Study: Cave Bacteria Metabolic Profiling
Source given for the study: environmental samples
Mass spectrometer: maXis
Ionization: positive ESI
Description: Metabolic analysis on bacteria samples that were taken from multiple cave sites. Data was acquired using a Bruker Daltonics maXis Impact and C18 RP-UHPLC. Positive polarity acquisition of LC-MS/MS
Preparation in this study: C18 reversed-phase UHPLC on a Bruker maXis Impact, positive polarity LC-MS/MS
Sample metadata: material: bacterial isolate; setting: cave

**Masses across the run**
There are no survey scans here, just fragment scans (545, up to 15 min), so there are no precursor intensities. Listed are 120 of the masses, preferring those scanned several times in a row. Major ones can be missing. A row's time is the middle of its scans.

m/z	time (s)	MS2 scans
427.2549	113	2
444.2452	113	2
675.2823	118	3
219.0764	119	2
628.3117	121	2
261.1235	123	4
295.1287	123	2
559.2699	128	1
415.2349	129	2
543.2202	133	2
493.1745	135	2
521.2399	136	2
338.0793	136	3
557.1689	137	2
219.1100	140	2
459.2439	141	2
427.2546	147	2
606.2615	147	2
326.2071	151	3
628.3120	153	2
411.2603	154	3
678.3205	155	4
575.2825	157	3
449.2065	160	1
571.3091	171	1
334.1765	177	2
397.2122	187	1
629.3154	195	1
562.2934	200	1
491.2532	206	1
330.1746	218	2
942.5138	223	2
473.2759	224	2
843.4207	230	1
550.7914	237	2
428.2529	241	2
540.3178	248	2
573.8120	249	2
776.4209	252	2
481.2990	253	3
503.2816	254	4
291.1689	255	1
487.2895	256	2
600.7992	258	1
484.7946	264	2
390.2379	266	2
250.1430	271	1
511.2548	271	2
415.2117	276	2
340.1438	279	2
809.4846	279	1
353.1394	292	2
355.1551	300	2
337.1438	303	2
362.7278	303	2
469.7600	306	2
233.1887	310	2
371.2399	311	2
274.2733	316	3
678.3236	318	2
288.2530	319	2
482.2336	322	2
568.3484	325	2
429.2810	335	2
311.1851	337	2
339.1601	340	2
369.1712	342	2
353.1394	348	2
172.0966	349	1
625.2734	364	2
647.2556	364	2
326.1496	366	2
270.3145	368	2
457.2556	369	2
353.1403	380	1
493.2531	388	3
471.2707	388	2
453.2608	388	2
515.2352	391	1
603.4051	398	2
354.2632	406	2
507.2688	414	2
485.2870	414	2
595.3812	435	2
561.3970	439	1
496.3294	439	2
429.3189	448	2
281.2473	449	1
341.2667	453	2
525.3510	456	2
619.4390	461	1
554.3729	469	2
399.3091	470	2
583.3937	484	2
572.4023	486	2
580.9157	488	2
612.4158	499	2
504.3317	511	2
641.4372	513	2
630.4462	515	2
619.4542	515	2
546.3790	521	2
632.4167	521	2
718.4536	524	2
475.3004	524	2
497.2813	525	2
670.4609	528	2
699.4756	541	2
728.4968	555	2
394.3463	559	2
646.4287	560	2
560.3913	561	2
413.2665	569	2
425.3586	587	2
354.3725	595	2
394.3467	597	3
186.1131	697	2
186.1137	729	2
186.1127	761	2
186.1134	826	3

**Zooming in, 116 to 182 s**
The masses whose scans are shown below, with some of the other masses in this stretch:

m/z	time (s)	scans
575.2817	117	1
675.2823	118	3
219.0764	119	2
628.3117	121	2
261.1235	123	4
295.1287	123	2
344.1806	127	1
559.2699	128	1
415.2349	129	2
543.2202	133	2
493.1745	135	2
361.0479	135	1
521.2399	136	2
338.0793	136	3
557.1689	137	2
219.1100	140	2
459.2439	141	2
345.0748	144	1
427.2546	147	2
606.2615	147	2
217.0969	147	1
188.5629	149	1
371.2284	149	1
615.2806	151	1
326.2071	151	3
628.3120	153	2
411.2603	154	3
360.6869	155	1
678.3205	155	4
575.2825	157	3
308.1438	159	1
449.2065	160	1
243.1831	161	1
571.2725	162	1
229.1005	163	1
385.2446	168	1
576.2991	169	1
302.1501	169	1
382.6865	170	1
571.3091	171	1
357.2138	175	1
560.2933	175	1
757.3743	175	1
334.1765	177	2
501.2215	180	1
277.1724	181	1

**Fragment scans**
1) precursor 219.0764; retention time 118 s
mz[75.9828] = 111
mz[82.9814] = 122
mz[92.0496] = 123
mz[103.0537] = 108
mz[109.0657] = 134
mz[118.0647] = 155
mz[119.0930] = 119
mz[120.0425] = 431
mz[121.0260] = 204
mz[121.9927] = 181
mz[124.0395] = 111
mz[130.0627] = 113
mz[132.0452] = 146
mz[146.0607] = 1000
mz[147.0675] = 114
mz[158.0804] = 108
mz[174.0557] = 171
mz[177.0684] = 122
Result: Ion C11H11N2O3+, likely [M+H]+ of C11H10N2O3; structure open. Confidence 0.73.
Peak formulas, by exact mass: 92.0496 C6H6N+ | 103.0537 C8H7+ | 109.0657 C7H9O+ | 118.0647 C8H8N+ | 124.0395 C6H6NO2+ (loss of C5H5NO) | 132.0452 C8H6NO+ (loss of C3H5NO2) | 146.0607 C9H8NO+ (loss of C2H3NO2) | 174.0557 C10H8NO2+ (loss of CH3NO)

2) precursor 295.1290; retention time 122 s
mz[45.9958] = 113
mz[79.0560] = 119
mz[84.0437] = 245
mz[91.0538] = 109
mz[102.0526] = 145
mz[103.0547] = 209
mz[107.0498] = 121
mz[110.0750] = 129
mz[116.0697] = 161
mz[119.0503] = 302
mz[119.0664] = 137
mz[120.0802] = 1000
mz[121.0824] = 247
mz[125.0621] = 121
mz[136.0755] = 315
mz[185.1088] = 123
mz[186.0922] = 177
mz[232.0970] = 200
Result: Ion C14H19N2O5+, likely [M+H]+ of C14H18N2O5; structure open. Confidence 0.88. Class: Carboxylic acids and derivatives.
Candidates for C14H18N2O5 [M+H]+, with the chance of each: Glutamylphenylalanine, NC(CCC(=O)NC(Cc1ccccc1)C(=O)O)C(=O)O 0.25 | CC(C(=O)O)C(NC(=O)C(N)Cc1ccccc1)C(=O)O (in silico) 0.03 | not listed 0.72
Peak formulas, by exact mass: 79.0560 C6H7+ | 84.0437 C4H6NO+ | 91.0538 C7H7+ | 103.0547 C8H7+ | 107.0498 C7H7O+ | 116.0697 C5H10NO2+ | 119.0503 C8H7O+ | 120.0802 C8H10N+ | 136.0755 C8H10NO+ | 185.1088 C12H13N2+ | 186.0922 C12H12NO+ | 232.0970 C13H14NO3+ (loss of CH5NO2)

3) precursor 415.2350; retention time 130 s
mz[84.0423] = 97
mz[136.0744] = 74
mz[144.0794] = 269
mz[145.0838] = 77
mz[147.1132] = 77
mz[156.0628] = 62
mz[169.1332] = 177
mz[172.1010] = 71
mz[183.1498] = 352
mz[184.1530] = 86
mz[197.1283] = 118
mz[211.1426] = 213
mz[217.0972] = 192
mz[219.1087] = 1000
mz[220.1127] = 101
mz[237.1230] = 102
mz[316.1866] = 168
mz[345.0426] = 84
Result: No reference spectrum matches. Ranked ion formulas (unconfirmed): C22H31N4O4+, score 0.11.

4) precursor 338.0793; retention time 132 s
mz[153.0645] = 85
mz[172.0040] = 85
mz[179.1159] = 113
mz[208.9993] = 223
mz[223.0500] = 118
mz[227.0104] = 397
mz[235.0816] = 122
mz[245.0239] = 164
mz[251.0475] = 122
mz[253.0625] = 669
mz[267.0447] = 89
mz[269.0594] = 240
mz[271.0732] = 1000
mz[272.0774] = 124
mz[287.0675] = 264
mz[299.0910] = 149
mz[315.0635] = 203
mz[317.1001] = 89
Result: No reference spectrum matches. Ranked ion formulas (unconfirmed): C14H16N3O5S+, score 0.40.

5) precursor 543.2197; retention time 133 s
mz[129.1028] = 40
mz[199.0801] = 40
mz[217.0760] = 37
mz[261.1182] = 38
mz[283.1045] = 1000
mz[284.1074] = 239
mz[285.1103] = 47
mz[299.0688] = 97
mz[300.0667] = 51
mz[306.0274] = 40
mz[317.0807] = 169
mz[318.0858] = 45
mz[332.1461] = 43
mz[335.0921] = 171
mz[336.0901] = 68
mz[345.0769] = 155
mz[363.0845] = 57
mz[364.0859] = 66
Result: Composition C28H32N4NaO6+; not identified further. Confidence 0.98. Class: Carboxylic acids and derivatives.

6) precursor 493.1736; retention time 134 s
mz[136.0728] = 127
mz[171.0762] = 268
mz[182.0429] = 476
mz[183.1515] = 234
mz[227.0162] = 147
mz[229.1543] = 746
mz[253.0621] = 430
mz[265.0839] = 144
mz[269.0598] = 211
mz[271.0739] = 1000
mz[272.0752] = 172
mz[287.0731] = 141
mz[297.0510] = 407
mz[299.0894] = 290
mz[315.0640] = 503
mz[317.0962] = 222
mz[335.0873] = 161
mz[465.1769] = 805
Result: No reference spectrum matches. No confident formula. Losses from the precursor: CO to 465.1769.

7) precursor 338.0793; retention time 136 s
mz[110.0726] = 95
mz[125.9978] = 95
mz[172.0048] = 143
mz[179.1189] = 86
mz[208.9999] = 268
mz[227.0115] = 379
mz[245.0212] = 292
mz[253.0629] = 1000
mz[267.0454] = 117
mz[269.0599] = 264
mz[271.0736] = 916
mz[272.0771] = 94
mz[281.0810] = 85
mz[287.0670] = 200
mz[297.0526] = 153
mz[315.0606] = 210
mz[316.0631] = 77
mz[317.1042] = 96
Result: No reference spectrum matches. Ranked ion formulas (unconfirmed): C14H16N3O5S+, score 0.49.

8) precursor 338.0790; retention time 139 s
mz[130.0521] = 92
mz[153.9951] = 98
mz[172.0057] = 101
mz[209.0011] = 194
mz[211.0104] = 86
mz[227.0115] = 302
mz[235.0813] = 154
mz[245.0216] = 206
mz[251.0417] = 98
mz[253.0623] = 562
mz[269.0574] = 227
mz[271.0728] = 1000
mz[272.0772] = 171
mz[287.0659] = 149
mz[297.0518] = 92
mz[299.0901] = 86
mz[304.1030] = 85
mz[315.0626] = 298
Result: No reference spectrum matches. Ranked ion formulas (unconfirmed): C14H16N3O5S+, score 0.31.

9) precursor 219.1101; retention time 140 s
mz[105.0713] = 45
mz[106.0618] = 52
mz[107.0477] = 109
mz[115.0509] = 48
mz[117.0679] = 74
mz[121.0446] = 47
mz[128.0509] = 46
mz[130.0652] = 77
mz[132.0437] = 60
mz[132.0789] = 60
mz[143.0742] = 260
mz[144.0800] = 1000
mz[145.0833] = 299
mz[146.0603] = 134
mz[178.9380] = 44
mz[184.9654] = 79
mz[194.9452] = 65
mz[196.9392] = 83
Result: Ion C12H15N2O2+, likely [M+H]+ of C12H14N2O2; structure open. This scan alone may not settle the call. Confidence 0.71.
Peak formulas, by exact mass: 105.0713 C8H9+ | 107.0477 C7H7O+ | 115.0509 C4H7N2O2+ | 128.0509 C9H6N+ (loss of C3H9NO2) | 130.0652 C9H8N+ (loss of C3H7NO2) | 132.0437 C8H6NO+ (loss of C4H9NO) | 144.0800 C10H10N+ (loss of C2H5NO2) | 146.0603 C9H8NO+ (loss of C3H7NO)

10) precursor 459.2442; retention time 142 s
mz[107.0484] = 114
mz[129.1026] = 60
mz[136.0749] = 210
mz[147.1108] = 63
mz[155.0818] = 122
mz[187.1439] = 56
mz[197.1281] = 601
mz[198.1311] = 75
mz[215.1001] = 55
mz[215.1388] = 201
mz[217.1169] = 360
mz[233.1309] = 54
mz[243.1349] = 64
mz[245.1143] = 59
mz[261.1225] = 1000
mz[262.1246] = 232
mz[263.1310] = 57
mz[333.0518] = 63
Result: Ion C20H35N4O8+, likely [M+H]+ of C20H34N4O8; structure open. Confidence 0.92. Class: Polypeptides. This scan alone may not settle the call.
Candidates for C20H34N4O8 [M+H]+, with the chance of each: CCC(C)C(NC(=O)C(N)CCC(=O)O)C(=O)N1CCCC1C(=O)NC(C(=O)O)C(C)O (in silico) 0.08 | CC(C)CC(NC(=O)C(N)CCC(=O)O)C(=O)N1CCCC1C(=O)NC(C(=O)O)C(C)O (in silico) 0.05 | not listed 0.87
Peak formulas, by exact mass: 107.0484 C7H7O+ | 129.1026 C6H13N2O+ | 136.0749 C8H10NO+ | 155.0818 C7H11N2O2+ | 187.1439 C9H19N2O2+ | 197.1281 C10H17N2O2+ | 215.1001 C4H15N4O6+ | 215.1388 C10H19N2O3+ | 217.1169 C9H17N2O4+ | 243.1349 C11H19N2O4+ | 245.1143 C10H17N2O5+ | 261.1225 C9H17N4O5+

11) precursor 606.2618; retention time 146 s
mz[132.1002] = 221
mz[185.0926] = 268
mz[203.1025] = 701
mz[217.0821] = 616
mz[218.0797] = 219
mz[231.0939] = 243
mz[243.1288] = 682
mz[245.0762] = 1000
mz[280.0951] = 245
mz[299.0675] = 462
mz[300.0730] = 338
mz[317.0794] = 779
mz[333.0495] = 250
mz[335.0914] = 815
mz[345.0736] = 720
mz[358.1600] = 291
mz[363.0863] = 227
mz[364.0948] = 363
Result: Ion C24H40N5O13+, likely [M+H]+ of C24H39N5O13; structure open. This scan alone may not settle the call. Confidence 0.92.
Peak formulas, by exact mass: 185.0926 C8H13N2O3+ | 203.1025 C8H15N2O4+ | 217.0821 C8H13N2O5+ | 243.1288 C6H19N4O6+ | 245.0762 C9H13N2O6+ | 335.0914 C8H19N2O12+ | 363.0863 C9H19N2O13+

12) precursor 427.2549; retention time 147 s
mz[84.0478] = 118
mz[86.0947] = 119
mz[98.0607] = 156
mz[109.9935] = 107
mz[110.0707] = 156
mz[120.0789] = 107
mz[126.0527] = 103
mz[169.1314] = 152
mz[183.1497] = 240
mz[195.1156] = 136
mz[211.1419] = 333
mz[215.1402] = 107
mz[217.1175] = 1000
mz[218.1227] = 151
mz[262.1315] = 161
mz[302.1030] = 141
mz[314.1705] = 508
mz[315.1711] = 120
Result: Ion formula probably C20H35N4O6+. Confidence 0.58.
Candidates for C20H34N4O6 [M+H]+, with the chance of each: CC(C)CC(N)C(=O)N1CCCC1C(=O)N1CCCC1C(=O)NC(C(=O)O)C(C)O (in silico) 0.05 | CCC(C)C(N)C(=O)N1CCCC1C(=O)N1CCCC1C(=O)NC(C(=O)O)C(C)O (in silico) 0.05 | not listed 0.90
Peak formulas, by exact mass: 86.0947 C5H12N+ | 98.0607 C5H8NO+ | 110.0707 C5H8N3+ | 183.1497 C10H19N2O+ | 195.1156 C15H15+ | 215.1402 C10H19N2O3+ | 217.1175 C9H17N2O4+ | 314.1705 C14H24N3O5+

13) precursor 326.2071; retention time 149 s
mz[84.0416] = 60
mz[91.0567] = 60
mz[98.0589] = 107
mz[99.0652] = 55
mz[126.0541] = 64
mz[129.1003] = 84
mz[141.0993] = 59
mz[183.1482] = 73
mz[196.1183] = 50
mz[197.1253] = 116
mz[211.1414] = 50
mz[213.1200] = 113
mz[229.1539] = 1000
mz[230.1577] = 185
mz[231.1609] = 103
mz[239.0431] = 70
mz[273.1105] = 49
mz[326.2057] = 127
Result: Ion C16H28N3O4+, likely [M+H]+ of C16H27N3O4; structure open. Confidence 0.82.
Candidates for C16H27N3O4 [M+H]+, with the chance of each: Pro-Pro-Ile, CCC(C)C(NC(=O)C1CCCN1C(=O)C1CCCN1)C(=O)O 0.14 | CC(C)C(NC(=O)C1CCN(C(=O)C2CCCN2)CC1)C(=O)O 0.08 | Pro-Pro-Leu, CC(C)CC(NC(=O)C1CCCN1C(=O)C1CCCN1)C(=O)O 0.04 | Ile-Pro-Pro, CCC(C)C(N)C(=O)N1CCCC1C(=O)N1CCCC1C(=O)O 0.03 | not listed 0.71
Peak formulas, by exact mass: 98.0589 C5H8NO+ | 126.0541 C6H8NO2+ | 183.1482 C10H19N2O+ | 229.1539 C11H21N2O3+ (loss of C5H7NO) | 326.2057 C16H28N3O4+ precursor

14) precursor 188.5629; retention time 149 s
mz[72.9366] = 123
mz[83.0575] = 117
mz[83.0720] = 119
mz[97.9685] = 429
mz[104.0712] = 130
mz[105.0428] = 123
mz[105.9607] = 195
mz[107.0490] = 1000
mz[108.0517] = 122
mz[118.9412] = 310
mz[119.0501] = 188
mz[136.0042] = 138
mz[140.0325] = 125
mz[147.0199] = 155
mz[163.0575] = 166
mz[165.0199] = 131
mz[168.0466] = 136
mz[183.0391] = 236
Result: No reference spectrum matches. No confident formula.

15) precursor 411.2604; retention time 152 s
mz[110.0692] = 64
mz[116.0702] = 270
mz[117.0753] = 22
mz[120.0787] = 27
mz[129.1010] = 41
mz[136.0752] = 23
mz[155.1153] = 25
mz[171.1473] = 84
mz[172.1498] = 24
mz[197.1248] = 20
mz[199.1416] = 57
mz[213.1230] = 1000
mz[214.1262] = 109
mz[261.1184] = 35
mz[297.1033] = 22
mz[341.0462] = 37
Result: [M+H]+ of C20H34N4O5; probably CC(C)C(N)C(=O)NC(C(=O)N1CCCC1C(=O)N1CCCC1C(=O)O)C(C)C or a near isomer. Confidence 0.75. Class: Polypeptides.
Peak formulas, by exact mass: 116.0702 C5H10NO2+ | 129.1010 C6H13N2O+ | 171.1473 C9H19N2O+ | 213.1230 C10H17N2O3+

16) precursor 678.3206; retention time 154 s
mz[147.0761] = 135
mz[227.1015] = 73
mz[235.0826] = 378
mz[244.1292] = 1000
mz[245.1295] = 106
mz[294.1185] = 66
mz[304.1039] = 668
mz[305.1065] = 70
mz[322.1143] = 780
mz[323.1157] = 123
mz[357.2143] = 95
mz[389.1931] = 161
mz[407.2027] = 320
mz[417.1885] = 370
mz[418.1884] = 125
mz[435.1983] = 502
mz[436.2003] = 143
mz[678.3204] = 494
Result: Ion formula probably C29H44N9O10+. Confidence 0.61.
Peak formulas, by exact mass: 147.0761 C5H11N2O3+ | 678.3204 C29H44N9O10+ precursor

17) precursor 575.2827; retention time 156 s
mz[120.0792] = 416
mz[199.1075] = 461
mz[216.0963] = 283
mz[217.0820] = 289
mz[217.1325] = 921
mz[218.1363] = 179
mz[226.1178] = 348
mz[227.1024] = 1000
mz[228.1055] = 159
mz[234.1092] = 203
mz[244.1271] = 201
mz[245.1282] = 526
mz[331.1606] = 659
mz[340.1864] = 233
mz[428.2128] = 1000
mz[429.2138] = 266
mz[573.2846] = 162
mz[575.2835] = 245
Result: [M+H]+ of C27H38N6O8; probably NC(=O)CCC(NC(=O)C1CCCN1C(=O)C1CCCN1C(=O)C(N)Cc1ccccc1)C(=O)NC(CO)C(=O)O or a near isomer. Confidence 0.71. Class: Polypeptides.
Peak formulas, by exact mass: 120.0792 C8H10N+ | 199.1075 C9H15N2O3+ | 217.1325 C13H17N2O+ | 226.1178 C10H16N3O3+ | 234.1092 C8H16N3O5+ | 245.1282 C14H17N2O2+ | 575.2835 C27H39N6O8+ precursor

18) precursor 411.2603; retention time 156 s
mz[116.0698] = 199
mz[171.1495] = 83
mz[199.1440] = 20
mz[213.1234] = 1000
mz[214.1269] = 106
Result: [M+H]+ of C20H34N4O5; probably CC(C)C(N)C(=O)NC(C(=O)N1CCCC1C(=O)N1CCCC1C(=O)O)C(C)C or a near isomer. Confidence 0.78. Class: Polypeptides.
Peak formulas, by exact mass: 116.0698 C5H10NO2+ | 171.1495 C9H19N2O+ | 213.1234 C10H17N2O3+

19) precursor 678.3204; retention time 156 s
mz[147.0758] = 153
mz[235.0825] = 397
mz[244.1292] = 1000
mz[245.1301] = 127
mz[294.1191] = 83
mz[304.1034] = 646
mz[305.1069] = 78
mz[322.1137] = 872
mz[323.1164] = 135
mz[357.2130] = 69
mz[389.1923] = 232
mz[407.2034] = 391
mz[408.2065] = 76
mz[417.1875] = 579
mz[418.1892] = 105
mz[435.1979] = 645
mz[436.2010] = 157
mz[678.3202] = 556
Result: Ion formula probably C29H44N9O10+. Confidence 0.61.
Peak formulas, by exact mass: 147.0758 C5H11N2O3+ | 678.3202 C29H44N9O10+ precursor

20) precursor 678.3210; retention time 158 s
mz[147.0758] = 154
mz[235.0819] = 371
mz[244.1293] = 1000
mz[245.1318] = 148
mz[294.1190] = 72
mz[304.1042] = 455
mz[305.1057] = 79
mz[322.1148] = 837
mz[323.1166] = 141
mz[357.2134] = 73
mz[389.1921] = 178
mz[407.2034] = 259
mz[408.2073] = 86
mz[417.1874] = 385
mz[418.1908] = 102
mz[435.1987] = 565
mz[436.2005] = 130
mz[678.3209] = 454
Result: Ion formula probably C29H44N9O10+. Confidence 0.61.
Peak formulas, by exact mass: 147.0758 C5H11N2O3+ | 678.3209 C29H44N9O10+ precursor

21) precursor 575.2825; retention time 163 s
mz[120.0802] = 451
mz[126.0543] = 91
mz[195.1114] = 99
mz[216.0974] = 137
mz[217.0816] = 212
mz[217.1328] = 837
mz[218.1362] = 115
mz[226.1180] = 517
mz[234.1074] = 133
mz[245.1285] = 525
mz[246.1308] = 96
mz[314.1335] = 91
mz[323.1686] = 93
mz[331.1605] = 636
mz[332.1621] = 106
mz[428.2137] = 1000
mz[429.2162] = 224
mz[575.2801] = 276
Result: [M+H]+ of C27H38N6O8; probably NC(=O)CCC(NC(=O)C1CCCN1C(=O)C1CCCN1C(=O)C(N)Cc1ccccc1)C(=O)NC(CO)C(=O)O or a near isomer. Confidence 0.76. Class: Polypeptides.
Peak formulas, by exact mass: 120.0802 C8H10N+ | 126.0543 C6H8NO2+ | 216.0974 C8H14N3O4+ | 217.1328 C13H17N2O+ | 226.1180 C10H16N3O3+ | 234.1074 C8H16N3O5+ | 245.1285 C14H17N2O2+ | 575.2801 C27H39N6O8+ precursor

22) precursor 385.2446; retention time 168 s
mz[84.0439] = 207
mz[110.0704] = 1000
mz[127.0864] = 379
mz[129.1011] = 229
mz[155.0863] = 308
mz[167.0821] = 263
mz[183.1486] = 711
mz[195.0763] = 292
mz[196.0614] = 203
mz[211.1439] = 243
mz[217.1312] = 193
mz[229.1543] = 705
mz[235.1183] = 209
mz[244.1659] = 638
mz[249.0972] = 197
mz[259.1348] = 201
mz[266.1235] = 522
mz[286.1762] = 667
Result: Ion C18H33N4O5+, likely [M+H]+ of C18H32N4O5; structure open. Confidence 0.93. Class: Polypeptides.
Peak formulas, by exact mass: 84.0439 C4H6NO+ | 110.0704 C5H8N3+ | 127.0864 C6H11N2O+ | 129.1011 C6H13N2O+ | 155.0863 C12H11+ | 167.0821 C8H11N2O2+ | 183.1486 C10H19N2O+ | 195.0763 C9H11N2O3+ | 196.0614 C9H10NO4+ | 211.1439 C11H19N2O2+ | 229.1543 C11H21N2O3+ | 244.1659 C11H22N3O3+ | 259.1348 C16H19O3+ | 286.1762 C13H24N3O4+ (loss of C5H9NO)

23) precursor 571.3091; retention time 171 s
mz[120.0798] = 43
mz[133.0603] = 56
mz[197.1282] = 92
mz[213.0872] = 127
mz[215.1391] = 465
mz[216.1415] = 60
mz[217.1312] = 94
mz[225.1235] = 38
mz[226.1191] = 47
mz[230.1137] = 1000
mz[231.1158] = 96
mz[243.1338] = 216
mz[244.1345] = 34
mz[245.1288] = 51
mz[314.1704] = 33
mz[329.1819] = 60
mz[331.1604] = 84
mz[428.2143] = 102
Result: Ion C25H43N6O9+, likely [M+H]+ of C25H42N6O9; structure open. Confidence 0.97. Class: Polypeptides.
Candidates for C25H42N6O9 [M+H]+, with the chance of each: CCC(C)C(NC(=O)C(N)CCC(=O)O)C(=O)NC(C(=O)N1CCCC1C(=O)NC(CC(N)=O)C(=O)O)C(C)C 0.49 | not listed 0.51
Peak formulas, by exact mass: 120.0798 C8H10N+ | 133.0603 C4H9N2O3+ | 197.1282 C10H17N2O2+ | 215.1391 C10H19N2O3+ | 226.1191 C10H16N3O3+ | 230.1137 C9H16N3O4+ | 245.1288 C14H17N2O2+

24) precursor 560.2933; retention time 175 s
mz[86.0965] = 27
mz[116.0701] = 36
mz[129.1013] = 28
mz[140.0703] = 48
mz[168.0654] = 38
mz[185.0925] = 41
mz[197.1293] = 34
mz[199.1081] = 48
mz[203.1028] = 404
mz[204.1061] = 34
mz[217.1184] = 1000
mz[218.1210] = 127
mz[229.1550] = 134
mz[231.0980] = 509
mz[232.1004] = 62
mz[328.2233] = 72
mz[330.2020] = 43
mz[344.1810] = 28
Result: Ion C24H42N5O10+, likely [M+H]+ of C24H41N5O10; structure open. Confidence 0.97. Class: Polypeptides.
Candidates for C24H41N5O10 [M+H]+, with the chance of each: CCC(C)C(NC(=O)C(CCC(=O)O)NC(=O)C(N)C(C)O)C(=O)N1CCCC1C(=O)NC(C(=O)O)C(C)O (in silico) 0.12 | CC(C)CC(NC(=O)C(CCC(=O)O)NC(=O)C(N)C(C)O)C(=O)N1CCCC1C(=O)NC(C(=O)O)C(C)O (in silico) 0.07 | not listed 0.81
Peak formulas, by exact mass: 140.0703 C7H10NO2+ | 185.0925 C8H13N2O3+ | 199.1081 C9H15N2O3+ | 203.1028 C8H15N2O4+ | 217.1184 C9H17N2O4+ | 229.1550 C11H21N2O3+ | 231.0980 C9H15N2O5+ | 328.2233 C16H30N3O4+

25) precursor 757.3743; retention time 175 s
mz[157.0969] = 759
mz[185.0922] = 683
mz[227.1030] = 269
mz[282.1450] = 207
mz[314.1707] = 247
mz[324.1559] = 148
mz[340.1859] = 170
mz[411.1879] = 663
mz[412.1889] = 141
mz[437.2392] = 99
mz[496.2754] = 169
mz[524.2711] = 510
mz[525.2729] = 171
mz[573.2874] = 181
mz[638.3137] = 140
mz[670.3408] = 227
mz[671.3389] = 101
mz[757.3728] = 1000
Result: Ion C32H53N8O13+, likely [M+H]+ of C32H52N8O13; structure open. Confidence 0.96. Class: Polypeptides.
Peak formulas, by exact mass: 157.0969 C7H13N2O2+ | 185.0922 C8H13N2O3+ | 638.3137 C28H44N7O10+ | 670.3408 C29H48N7O11+ (loss of C3H5NO2) | 671.3389 C28H47N8O11+ (loss of C4H6O2) | 757.3728 C32H53N8O13+ precursor

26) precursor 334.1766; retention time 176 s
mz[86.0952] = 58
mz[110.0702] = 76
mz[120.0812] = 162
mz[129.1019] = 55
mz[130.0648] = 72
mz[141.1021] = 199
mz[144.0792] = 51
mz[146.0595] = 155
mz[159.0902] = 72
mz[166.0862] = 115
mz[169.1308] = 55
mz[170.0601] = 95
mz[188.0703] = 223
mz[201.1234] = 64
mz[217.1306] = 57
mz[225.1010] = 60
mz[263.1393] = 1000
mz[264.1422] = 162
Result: Tentatively Ala-Pro-Phe, CC(N)C(=O)N1CCCC1C(=O)NC(Cc1ccccc1)C(=O)O or a related isomer (C17H23N3O4, [M+H]+). Confidence 0.62.
Peak formulas, by exact mass: 86.0952 C5H12N+ | 110.0702 C5H8N3+ | 120.0812 C8H10N+ | 129.1019 C6H13N2O+ | 130.0648 C9H8N+ | 141.1021 C7H13N2O+ | 144.0792 C10H10N+ | 146.0595 C9H8NO+ | 159.0902 C10H11N2+ | 166.0862 C9H12NO2+ | 170.0601 C11H8NO+ | 188.0703 C11H10NO2+ | 201.1234 C9H17N2O3+ | 225.1010 C14H13N2O+ | 263.1393 C14H19N2O3+ (loss of C3H5NO)

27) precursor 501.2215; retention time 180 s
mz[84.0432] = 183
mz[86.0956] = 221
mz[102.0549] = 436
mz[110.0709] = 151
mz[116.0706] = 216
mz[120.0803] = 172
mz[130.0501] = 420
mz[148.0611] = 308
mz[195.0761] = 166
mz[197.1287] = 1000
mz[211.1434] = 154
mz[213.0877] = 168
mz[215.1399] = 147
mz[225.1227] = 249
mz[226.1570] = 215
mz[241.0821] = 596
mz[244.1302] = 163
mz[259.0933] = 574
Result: Composition C21H33N4O10+; not identified further. Confidence 0.94. Class: Polypeptides.
Peak formulas, by exact mass: 86.0956 C5H12N+ | 102.0549 C4H8NO2+ | 110.0709 C5H8N3+ | 116.0706 C5H10NO2+ | 120.0803 C8H10N+ | 130.0501 C5H8NO3+ | 148.0611 C5H10NO4+ | 195.0761 C9H11N2O3+ | 197.1287 C10H17N2O2+ | 211.1434 C11H19N2O2+ | 213.0877 C9H13N2O4+ | 215.1399 C10H19N2O3+ | 225.1227 C11H17N2O3+ | 241.0821 C10H13N2O5+ | 244.1302 C10H18N3O4+ | 259.0933 C10H15N2O6+

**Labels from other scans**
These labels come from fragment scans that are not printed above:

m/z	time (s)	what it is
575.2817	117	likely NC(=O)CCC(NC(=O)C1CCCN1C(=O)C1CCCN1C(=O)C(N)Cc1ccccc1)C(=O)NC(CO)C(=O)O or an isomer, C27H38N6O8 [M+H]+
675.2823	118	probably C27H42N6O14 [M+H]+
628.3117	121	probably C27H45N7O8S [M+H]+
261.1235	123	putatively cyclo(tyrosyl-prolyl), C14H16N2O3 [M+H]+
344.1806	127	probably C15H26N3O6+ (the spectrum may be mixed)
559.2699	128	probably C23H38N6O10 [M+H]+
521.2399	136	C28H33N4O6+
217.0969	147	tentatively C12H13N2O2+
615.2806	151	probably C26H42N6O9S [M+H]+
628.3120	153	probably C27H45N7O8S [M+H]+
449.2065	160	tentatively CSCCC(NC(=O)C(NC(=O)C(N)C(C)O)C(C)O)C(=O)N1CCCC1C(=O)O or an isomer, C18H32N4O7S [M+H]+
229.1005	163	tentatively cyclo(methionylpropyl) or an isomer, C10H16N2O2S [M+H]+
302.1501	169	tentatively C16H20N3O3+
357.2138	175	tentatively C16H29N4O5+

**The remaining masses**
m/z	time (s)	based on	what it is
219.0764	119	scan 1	probably C11H10N2O3 [M+H]+
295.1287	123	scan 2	probably C14H18N2O5 [M+H]+
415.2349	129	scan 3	not assigned
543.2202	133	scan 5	C28H32N4NaO6+
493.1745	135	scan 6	not assigned
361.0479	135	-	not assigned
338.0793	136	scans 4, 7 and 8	not assigned
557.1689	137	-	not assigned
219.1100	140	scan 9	probably C12H14N2O2 [M+H]+
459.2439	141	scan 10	probably C20H34N4O8 [M+H]+
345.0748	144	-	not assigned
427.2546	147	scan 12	tentatively C20H35N4O6+
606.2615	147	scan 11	probably C24H39N5O13 [M+H]+
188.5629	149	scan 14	not assigned
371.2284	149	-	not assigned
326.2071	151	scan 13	probably C16H27N3O4 [M+H]+
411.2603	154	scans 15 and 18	likely CC(C)C(N)C(=O)NC(C(=O)N1CCCC1C(=O)N1CCCC1C(=O)O)C(C)C or an isomer, C20H34N4O5 [M+H]+
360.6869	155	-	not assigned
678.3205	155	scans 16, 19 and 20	tentatively C29H44N9O10+
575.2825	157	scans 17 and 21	likely NC(=O)CCC(NC(=O)C1CCCN1C(=O)C1CCCN1C(=O)C(N)Cc1ccccc1)C(=O)NC(CO)C(=O)O or an isomer, C27H38N6O8 [M+H]+
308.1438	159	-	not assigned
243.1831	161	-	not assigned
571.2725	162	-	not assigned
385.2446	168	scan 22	probably C18H32N4O5 [M+H]+
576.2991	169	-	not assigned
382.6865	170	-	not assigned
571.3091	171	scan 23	probably C25H42N6O9 [M+H]+
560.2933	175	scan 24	probably C24H41N5O10 [M+H]+
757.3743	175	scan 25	probably C32H52N8O13 [M+H]+
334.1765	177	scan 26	tentatively Ala-Pro-Phe or an isomer, C17H23N3O4 [M+H]+
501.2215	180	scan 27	C21H33N4O10+
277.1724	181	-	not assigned